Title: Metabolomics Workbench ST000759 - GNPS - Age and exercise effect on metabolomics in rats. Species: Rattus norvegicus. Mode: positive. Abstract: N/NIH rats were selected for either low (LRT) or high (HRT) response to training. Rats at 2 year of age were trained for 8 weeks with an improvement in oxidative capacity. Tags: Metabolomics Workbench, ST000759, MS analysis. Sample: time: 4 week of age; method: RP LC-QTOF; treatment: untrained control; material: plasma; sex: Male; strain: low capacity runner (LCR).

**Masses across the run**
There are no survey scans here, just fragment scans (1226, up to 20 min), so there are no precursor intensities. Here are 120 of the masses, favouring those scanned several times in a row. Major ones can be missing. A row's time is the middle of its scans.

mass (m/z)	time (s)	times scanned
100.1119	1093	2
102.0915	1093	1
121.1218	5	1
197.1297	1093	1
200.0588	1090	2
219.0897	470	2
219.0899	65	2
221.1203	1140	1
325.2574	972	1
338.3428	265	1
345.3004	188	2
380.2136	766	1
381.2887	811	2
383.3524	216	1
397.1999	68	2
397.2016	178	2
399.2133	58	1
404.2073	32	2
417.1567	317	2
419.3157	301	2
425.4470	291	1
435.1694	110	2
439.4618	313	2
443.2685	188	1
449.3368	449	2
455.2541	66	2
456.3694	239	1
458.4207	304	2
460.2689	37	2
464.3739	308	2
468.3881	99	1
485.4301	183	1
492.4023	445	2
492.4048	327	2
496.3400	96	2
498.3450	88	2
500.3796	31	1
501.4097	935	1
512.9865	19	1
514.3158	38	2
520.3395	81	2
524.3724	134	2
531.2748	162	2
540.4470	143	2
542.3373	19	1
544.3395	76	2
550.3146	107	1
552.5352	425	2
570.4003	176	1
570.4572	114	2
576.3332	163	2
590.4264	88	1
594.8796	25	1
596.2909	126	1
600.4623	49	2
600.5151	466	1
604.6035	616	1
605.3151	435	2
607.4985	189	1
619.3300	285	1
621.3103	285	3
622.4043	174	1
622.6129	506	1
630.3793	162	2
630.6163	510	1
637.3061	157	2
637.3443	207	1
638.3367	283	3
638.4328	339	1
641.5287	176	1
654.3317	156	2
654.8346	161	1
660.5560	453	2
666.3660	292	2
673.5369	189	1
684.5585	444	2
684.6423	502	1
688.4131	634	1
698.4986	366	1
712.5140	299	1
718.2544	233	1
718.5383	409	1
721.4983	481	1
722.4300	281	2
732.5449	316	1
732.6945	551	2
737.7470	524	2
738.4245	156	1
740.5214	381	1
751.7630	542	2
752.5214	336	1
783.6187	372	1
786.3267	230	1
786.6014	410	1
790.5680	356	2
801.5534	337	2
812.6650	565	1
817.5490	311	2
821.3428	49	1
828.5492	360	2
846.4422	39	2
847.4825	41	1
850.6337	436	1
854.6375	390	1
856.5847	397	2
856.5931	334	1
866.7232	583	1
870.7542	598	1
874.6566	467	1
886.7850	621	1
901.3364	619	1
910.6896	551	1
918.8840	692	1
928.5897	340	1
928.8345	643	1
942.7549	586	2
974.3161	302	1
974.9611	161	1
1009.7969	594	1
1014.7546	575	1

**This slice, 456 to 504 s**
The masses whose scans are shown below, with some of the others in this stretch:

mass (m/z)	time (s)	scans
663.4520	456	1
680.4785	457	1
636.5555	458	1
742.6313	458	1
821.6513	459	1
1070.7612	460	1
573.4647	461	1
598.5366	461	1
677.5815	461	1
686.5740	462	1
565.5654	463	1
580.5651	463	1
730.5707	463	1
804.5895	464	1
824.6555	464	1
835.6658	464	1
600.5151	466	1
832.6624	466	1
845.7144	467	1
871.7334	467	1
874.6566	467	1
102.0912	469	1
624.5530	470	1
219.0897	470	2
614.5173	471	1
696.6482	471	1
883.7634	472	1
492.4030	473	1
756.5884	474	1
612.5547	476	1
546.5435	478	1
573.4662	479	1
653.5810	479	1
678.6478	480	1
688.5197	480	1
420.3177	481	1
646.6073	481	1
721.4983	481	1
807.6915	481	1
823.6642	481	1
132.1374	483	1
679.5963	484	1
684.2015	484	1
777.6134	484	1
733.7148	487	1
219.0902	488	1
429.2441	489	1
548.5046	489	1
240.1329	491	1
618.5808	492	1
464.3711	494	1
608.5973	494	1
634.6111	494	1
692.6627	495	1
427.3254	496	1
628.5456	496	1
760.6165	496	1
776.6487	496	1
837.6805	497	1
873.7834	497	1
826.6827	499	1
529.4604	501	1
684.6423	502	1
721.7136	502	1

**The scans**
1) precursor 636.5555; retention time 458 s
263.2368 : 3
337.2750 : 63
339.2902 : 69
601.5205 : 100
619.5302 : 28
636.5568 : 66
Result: [M+NH4]+ of DG 18:1_18:2, C39H70O5 (rule-based lipid annotation).
Peak formulas, by exact mass:
m/z 337.2750 C21H37O3+
m/z 339.2902 C21H39O3+
m/z 601.5205 C39H69O4+ (H2O + NH3 lost)
m/z 619.5302 C39H71O5+ (NH3 lost)
m/z 636.5568 C39H74NO5+ (precursor)

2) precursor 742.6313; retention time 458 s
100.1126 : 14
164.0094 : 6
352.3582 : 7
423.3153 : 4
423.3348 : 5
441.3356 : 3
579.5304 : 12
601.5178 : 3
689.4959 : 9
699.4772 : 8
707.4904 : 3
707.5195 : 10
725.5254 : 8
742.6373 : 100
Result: By mass alone: 100.1126 C6H14N+.

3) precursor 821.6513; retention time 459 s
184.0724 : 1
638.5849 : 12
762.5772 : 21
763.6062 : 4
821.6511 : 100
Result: Likely formula C46H91N2O6P ([M+Na]+, ion C46H91N2NaO6P+). Class: Sphingolipids.
Peak formulas, by exact mass:
m/z 762.5772 C43H82NNaO6P+ (C3H9N lost)
m/z 763.6062 C43H85N2NaO5P+ (C3H6O lost)
m/z 821.6511 C46H91N2NaO6P+ (precursor)

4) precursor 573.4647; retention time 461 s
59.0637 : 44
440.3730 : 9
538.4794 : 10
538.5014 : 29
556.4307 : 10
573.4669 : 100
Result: Tentative composition C35H66KO3+. Another ion of the same compound would help confirm this.

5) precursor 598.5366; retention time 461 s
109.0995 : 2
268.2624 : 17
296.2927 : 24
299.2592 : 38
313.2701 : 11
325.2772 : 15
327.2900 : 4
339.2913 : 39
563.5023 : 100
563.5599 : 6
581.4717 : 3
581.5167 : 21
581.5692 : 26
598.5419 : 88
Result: Likely formula C36H68O5 ([M+NH4]+, ion C36H72NO5+). Class: Glycerolipids.
Peak formulas, by exact mass:
m/z 268.2624 C17H34NO+
m/z 299.2592 C18H35O3+
m/z 339.2913 C21H39O3+
m/z 563.5023 C36H67O4+ (H2O + NH3 lost)
m/z 581.5167 C36H69O5+ (NH3 lost)
m/z 598.5419 C36H72NO5+ (precursor)

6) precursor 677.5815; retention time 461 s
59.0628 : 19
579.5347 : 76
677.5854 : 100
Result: Tentative composition C41H77N2O5+. Another ion of the same compound would help confirm this.
Peak formulas, by exact mass:
m/z 579.5347 C37H71O4+ (C4H6N2O lost)
m/z 677.5854 C41H77N2O5+ (precursor)

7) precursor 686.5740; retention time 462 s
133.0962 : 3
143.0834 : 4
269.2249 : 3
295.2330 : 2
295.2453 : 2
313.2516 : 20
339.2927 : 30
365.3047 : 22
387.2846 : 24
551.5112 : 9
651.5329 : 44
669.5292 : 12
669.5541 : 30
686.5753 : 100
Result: The ion is C43H76NO5+.
Peak formulas, by exact mass:
m/z 269.2249 C20H29+
m/z 295.2453 C22H31+
m/z 313.2516 C22H33O+
m/z 365.3047 C23H41O3+
m/z 651.5329 C43H71O4+ (H2O + NH3 lost)
m/z 686.5753 C43H76NO5+ (precursor)

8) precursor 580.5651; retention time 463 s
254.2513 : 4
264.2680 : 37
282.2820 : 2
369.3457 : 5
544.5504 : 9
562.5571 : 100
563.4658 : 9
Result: Lipid: Cer 18:1;O2/19:0 (C37H73NO3, [M+H]+). Double-bond positions are not determined.
Peak formulas, by exact mass:
m/z 264.2680 C18H34N+
m/z 544.5504 C37H70NO+ (2 H2O lost)
m/z 562.5571 C37H72NO2+ (H2O lost)

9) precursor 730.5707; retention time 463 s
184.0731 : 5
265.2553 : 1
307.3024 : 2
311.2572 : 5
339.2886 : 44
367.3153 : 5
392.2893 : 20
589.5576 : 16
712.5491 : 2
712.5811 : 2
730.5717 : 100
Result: The ion is C41H81NO7P+.
Peak formulas, by exact mass:
m/z 184.0731 C5H15NO4P+
m/z 307.3024 C21H39O+
m/z 311.2572 C19H35O3+
m/z 339.2886 C21H39O3+
m/z 589.5576 C39H73O3+
m/z 730.5717 C41H81NO7P+ (precursor)

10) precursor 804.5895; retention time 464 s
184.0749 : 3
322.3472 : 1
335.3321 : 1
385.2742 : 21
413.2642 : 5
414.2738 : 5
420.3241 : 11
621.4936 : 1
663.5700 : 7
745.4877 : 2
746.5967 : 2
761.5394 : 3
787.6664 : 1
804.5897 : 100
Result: The ion is C47H83NO7P+.
Peak formulas, by exact mass:
m/z 322.3472 C22H44N+
m/z 335.3321 C23H43O+
m/z 621.4936 C41H65O4+
m/z 804.5897 C47H83NO7P+ (precursor)

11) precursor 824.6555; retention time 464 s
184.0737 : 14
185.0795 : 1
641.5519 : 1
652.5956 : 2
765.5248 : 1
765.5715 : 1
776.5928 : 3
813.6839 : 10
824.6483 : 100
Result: [M+H]+ of PC O-40:4, C48H90NO7P (rule-based lipid annotation).
Peak formulas, by exact mass:
m/z 184.0737 C5H15NO4P+
m/z 641.5519 C42H73O4+
m/z 776.5928 C46H83NO6P+
m/z 824.6483 C48H91NO7P+ (precursor)

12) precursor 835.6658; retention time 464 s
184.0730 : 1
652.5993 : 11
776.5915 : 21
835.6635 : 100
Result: Lipid SM 42:2;O2 (C47H93N2O6P, [M+Na]+); chains and positions are not fixed.
Peak formulas, by exact mass:
m/z 776.5915 C44H84NNaO6P+ (C3H9N lost)
m/z 835.6635 C47H93N2NaO6P+ (precursor)

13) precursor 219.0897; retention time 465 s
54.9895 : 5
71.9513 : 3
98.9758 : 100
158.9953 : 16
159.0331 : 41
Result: Likely metal adduct ion.

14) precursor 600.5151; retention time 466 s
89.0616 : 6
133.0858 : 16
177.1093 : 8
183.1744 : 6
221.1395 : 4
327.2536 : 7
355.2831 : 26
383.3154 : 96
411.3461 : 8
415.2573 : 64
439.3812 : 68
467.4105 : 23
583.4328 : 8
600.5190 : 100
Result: Tentative composition C35H70NO6+.
Peak formulas, by exact mass:
m/z 183.1744 C12H23O+
m/z 327.2536 C19H35O4+
m/z 355.2831 C21H39O4+
m/z 383.3154 C23H43O4+
m/z 411.3461 C25H47O4+
m/z 439.3812 C27H51O4+
m/z 467.4105 C29H55O4+
m/z 600.5190 C35H70NO6+ (precursor)

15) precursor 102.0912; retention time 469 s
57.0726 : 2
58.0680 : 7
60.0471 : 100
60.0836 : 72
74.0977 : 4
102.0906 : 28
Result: Tentative composition C5H12NO+.

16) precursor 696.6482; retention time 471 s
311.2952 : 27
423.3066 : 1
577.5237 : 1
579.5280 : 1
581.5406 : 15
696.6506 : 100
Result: [M]+ of C43H86NO5; a weak lead is 2-hydroxyethyl-methyl-bis(2-octadecanoyloxyethyl)azanium, CCCCCCCCCCCCCCCCCC(=O)OCC[N+](C)(CCO)CCOC(=O)CCCCCCCCCCCCCCCCC or something close to it.
Peak formulas, by exact mass:
m/z 311.2952 C20H39O2+
m/z 696.6506 C43H86NO5+ (precursor)
Ranked candidates:
2-hydroxyethyl-methyl-bis(2-octadecanoyloxyethyl)azanium, CCCCCCCCCCCCCCCCCC(=O)OCC[N+](C)(CCO)CCOC(=O)CCCCCCCCCCCCCCCCC as [M]+: 0.41
CCCCCCCCCCCCCCCCCC(=O)OCCN(CCCO)CCOC(=O)CCCCCCCCCCCCCCCCC as [M+H]+: 0.07
something else: 0.52

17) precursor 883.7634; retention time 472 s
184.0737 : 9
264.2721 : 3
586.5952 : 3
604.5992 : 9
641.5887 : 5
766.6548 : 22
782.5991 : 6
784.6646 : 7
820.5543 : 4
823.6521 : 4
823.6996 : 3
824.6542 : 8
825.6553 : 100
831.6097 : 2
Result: Tentative composition C52H103N2O8+.

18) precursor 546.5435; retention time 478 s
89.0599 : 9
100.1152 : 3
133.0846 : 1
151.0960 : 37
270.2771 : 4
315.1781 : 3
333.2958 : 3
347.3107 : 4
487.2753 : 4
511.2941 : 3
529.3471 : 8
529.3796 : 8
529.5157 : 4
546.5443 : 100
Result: Losses from the precursor: NH3 to 529.5157. By mass alone: 89.0599 C4H9O2+.

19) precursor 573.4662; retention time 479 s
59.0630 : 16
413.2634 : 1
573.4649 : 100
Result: Tentative composition C35H66KO3+. Another ion of the same compound would help confirm this.

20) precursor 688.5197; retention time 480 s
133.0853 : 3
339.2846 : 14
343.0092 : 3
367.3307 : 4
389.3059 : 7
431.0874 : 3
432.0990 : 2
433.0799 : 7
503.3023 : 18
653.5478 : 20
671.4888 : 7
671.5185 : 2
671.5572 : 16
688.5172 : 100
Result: Tentative composition C34H74NO12+. The call may need more than this one scan.

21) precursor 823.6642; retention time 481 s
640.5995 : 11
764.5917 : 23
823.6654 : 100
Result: Lipid SM 41:1;O2 (C46H93N2O6P, [M+Na]+); chains and positions are not fixed.
Peak formulas, by exact mass:
m/z 764.5917 C43H84NNaO6P+ (C3H9N lost)
m/z 823.6654 C46H93N2NaO6P+ (precursor)

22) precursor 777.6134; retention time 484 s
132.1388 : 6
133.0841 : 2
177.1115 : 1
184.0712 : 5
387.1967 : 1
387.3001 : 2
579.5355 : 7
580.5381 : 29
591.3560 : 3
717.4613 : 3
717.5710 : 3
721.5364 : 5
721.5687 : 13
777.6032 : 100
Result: A weak lead: PC O-34:2;O, C42H82NO8P, [M+NH4]+.
Peak formulas, by exact mass:
m/z 132.1388 C7H18NO+

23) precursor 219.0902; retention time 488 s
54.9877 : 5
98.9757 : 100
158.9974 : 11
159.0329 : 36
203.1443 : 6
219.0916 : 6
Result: Likely metal adduct ion.

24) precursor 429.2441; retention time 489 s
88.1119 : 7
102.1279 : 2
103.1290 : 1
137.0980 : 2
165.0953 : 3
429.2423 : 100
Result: By mass alone: 102.1279 C6H16N+, 88.1119 C5H14N+.

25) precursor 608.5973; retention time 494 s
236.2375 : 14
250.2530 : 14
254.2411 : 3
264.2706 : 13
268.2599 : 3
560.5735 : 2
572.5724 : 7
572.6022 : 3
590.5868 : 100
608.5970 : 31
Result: A weak lead: Cer 39:1;O2, C39H77NO3, [M+H]+.
Peak formulas, by exact mass:
m/z 236.2375 C16H30N+
m/z 250.2530 C17H32N+
m/z 264.2706 C18H34N+
m/z 590.5868 C39H76NO2+ (H2O lost)
m/z 608.5970 C39H78NO3+ (precursor)

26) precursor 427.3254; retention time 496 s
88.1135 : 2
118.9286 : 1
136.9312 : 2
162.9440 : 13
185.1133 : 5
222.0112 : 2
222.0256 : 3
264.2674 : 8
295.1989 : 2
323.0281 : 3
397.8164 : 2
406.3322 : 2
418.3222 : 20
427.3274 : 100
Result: By mass alone: 88.1135 C5H14N+.

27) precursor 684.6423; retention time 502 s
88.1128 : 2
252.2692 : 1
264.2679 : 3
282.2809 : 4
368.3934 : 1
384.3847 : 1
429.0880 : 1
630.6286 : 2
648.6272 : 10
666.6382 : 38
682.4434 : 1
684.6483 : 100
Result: A weak lead: Cer 42:0;O4, C42H85NO5, [M+H]+.
Peak formulas, by exact mass:
m/z 88.1128 C5H14N+
m/z 264.2679 C18H34N+
m/z 282.2809 C18H36NO+
m/z 648.6272 C42H82NO3+ (2 H2O lost)
m/z 666.6382 C42H84NO4+ (H2O lost)
m/z 684.6483 C42H86NO5+ (precursor)

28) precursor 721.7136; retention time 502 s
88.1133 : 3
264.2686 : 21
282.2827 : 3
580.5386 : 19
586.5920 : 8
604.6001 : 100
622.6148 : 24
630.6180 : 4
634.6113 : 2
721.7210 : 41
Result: Ranked ion formulas (unconfirmed): C46H93N2O3+ 0.10.

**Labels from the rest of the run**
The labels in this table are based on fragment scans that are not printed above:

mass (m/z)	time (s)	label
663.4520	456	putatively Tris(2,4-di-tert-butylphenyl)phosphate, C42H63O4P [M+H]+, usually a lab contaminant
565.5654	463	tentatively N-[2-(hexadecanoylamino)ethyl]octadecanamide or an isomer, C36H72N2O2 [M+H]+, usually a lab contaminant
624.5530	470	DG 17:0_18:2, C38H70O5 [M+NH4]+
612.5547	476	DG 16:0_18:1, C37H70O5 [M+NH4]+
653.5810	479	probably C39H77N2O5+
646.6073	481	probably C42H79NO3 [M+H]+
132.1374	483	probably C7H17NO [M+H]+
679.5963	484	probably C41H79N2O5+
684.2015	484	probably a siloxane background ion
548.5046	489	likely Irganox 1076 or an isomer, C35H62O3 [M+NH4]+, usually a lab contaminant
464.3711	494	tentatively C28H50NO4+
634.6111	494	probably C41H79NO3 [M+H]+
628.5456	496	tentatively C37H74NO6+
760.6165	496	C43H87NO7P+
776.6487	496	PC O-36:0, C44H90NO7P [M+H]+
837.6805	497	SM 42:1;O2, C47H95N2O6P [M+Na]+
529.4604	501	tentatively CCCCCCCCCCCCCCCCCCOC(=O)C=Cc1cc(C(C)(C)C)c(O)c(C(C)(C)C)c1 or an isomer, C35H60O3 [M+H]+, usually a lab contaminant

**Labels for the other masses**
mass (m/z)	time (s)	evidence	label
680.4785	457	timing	probably [M+NH4]+ of the molecule that gives 663.4520 (putatively Tris(2,4-di-tert-butylphenyl)phosphate), usually a lab contaminant
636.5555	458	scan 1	DG 18:1_18:2, C39H70O5 [M+NH4]+
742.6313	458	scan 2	no label
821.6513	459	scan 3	probably C46H91N2O6P [M+Na]+
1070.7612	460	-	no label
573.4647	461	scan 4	tentatively C35H66KO3+
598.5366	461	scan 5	probably C36H68O5 [M+NH4]+
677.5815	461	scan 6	tentatively C41H77N2O5+
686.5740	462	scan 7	C43H76NO5+
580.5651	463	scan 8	Cer 18:1;O2/19:0, C37H73NO3 [M+H]+
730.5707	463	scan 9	C41H81NO7P+
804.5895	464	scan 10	C47H83NO7P+
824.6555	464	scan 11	PC O-40:4, C48H90NO7P [M+H]+
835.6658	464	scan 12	SM 42:2;O2, C47H93N2O6P [M+Na]+
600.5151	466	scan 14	tentatively C35H70NO6+
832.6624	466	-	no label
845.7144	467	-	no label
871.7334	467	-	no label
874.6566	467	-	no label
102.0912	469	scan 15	tentatively C5H12NO+
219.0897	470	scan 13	probably a metal adduct ion
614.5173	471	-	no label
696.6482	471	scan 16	tentatively 2-hydroxyethyl-methyl-bis(2-octadecanoyloxyethyl)azanium or an isomer, C43H86NO5 [M]+, usually a lab contaminant
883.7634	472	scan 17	tentatively C52H103N2O8+
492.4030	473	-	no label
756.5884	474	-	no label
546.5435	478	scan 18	no label
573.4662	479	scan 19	tentatively C35H66KO3+
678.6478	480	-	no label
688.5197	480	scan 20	tentatively C34H74NO12+
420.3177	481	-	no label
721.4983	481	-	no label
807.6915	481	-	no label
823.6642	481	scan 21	SM 41:1;O2, C46H93N2O6P [M+Na]+
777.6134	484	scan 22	tentatively PC O-34:2;O, C42H82NO8P [M+NH4]+
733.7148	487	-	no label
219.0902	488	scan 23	probably a metal adduct ion
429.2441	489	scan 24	no label
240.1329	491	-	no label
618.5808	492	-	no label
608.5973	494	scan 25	tentatively Cer 39:1;O2, C39H77NO3 [M+H]+
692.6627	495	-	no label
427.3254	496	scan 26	no label
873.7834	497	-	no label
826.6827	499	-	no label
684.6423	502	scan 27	tentatively Cer 42:0;O4, C42H85NO5 [M+H]+
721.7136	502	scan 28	no label

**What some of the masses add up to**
- At 456 s, 2 masses probably come from one molecule, putatively Tris(2,4-di-tert-butylphenyl)phosphate (C42H63O4P), usually a lab contaminant: 663.4520 [M+H]+ and 680.4785 [M+NH4]+.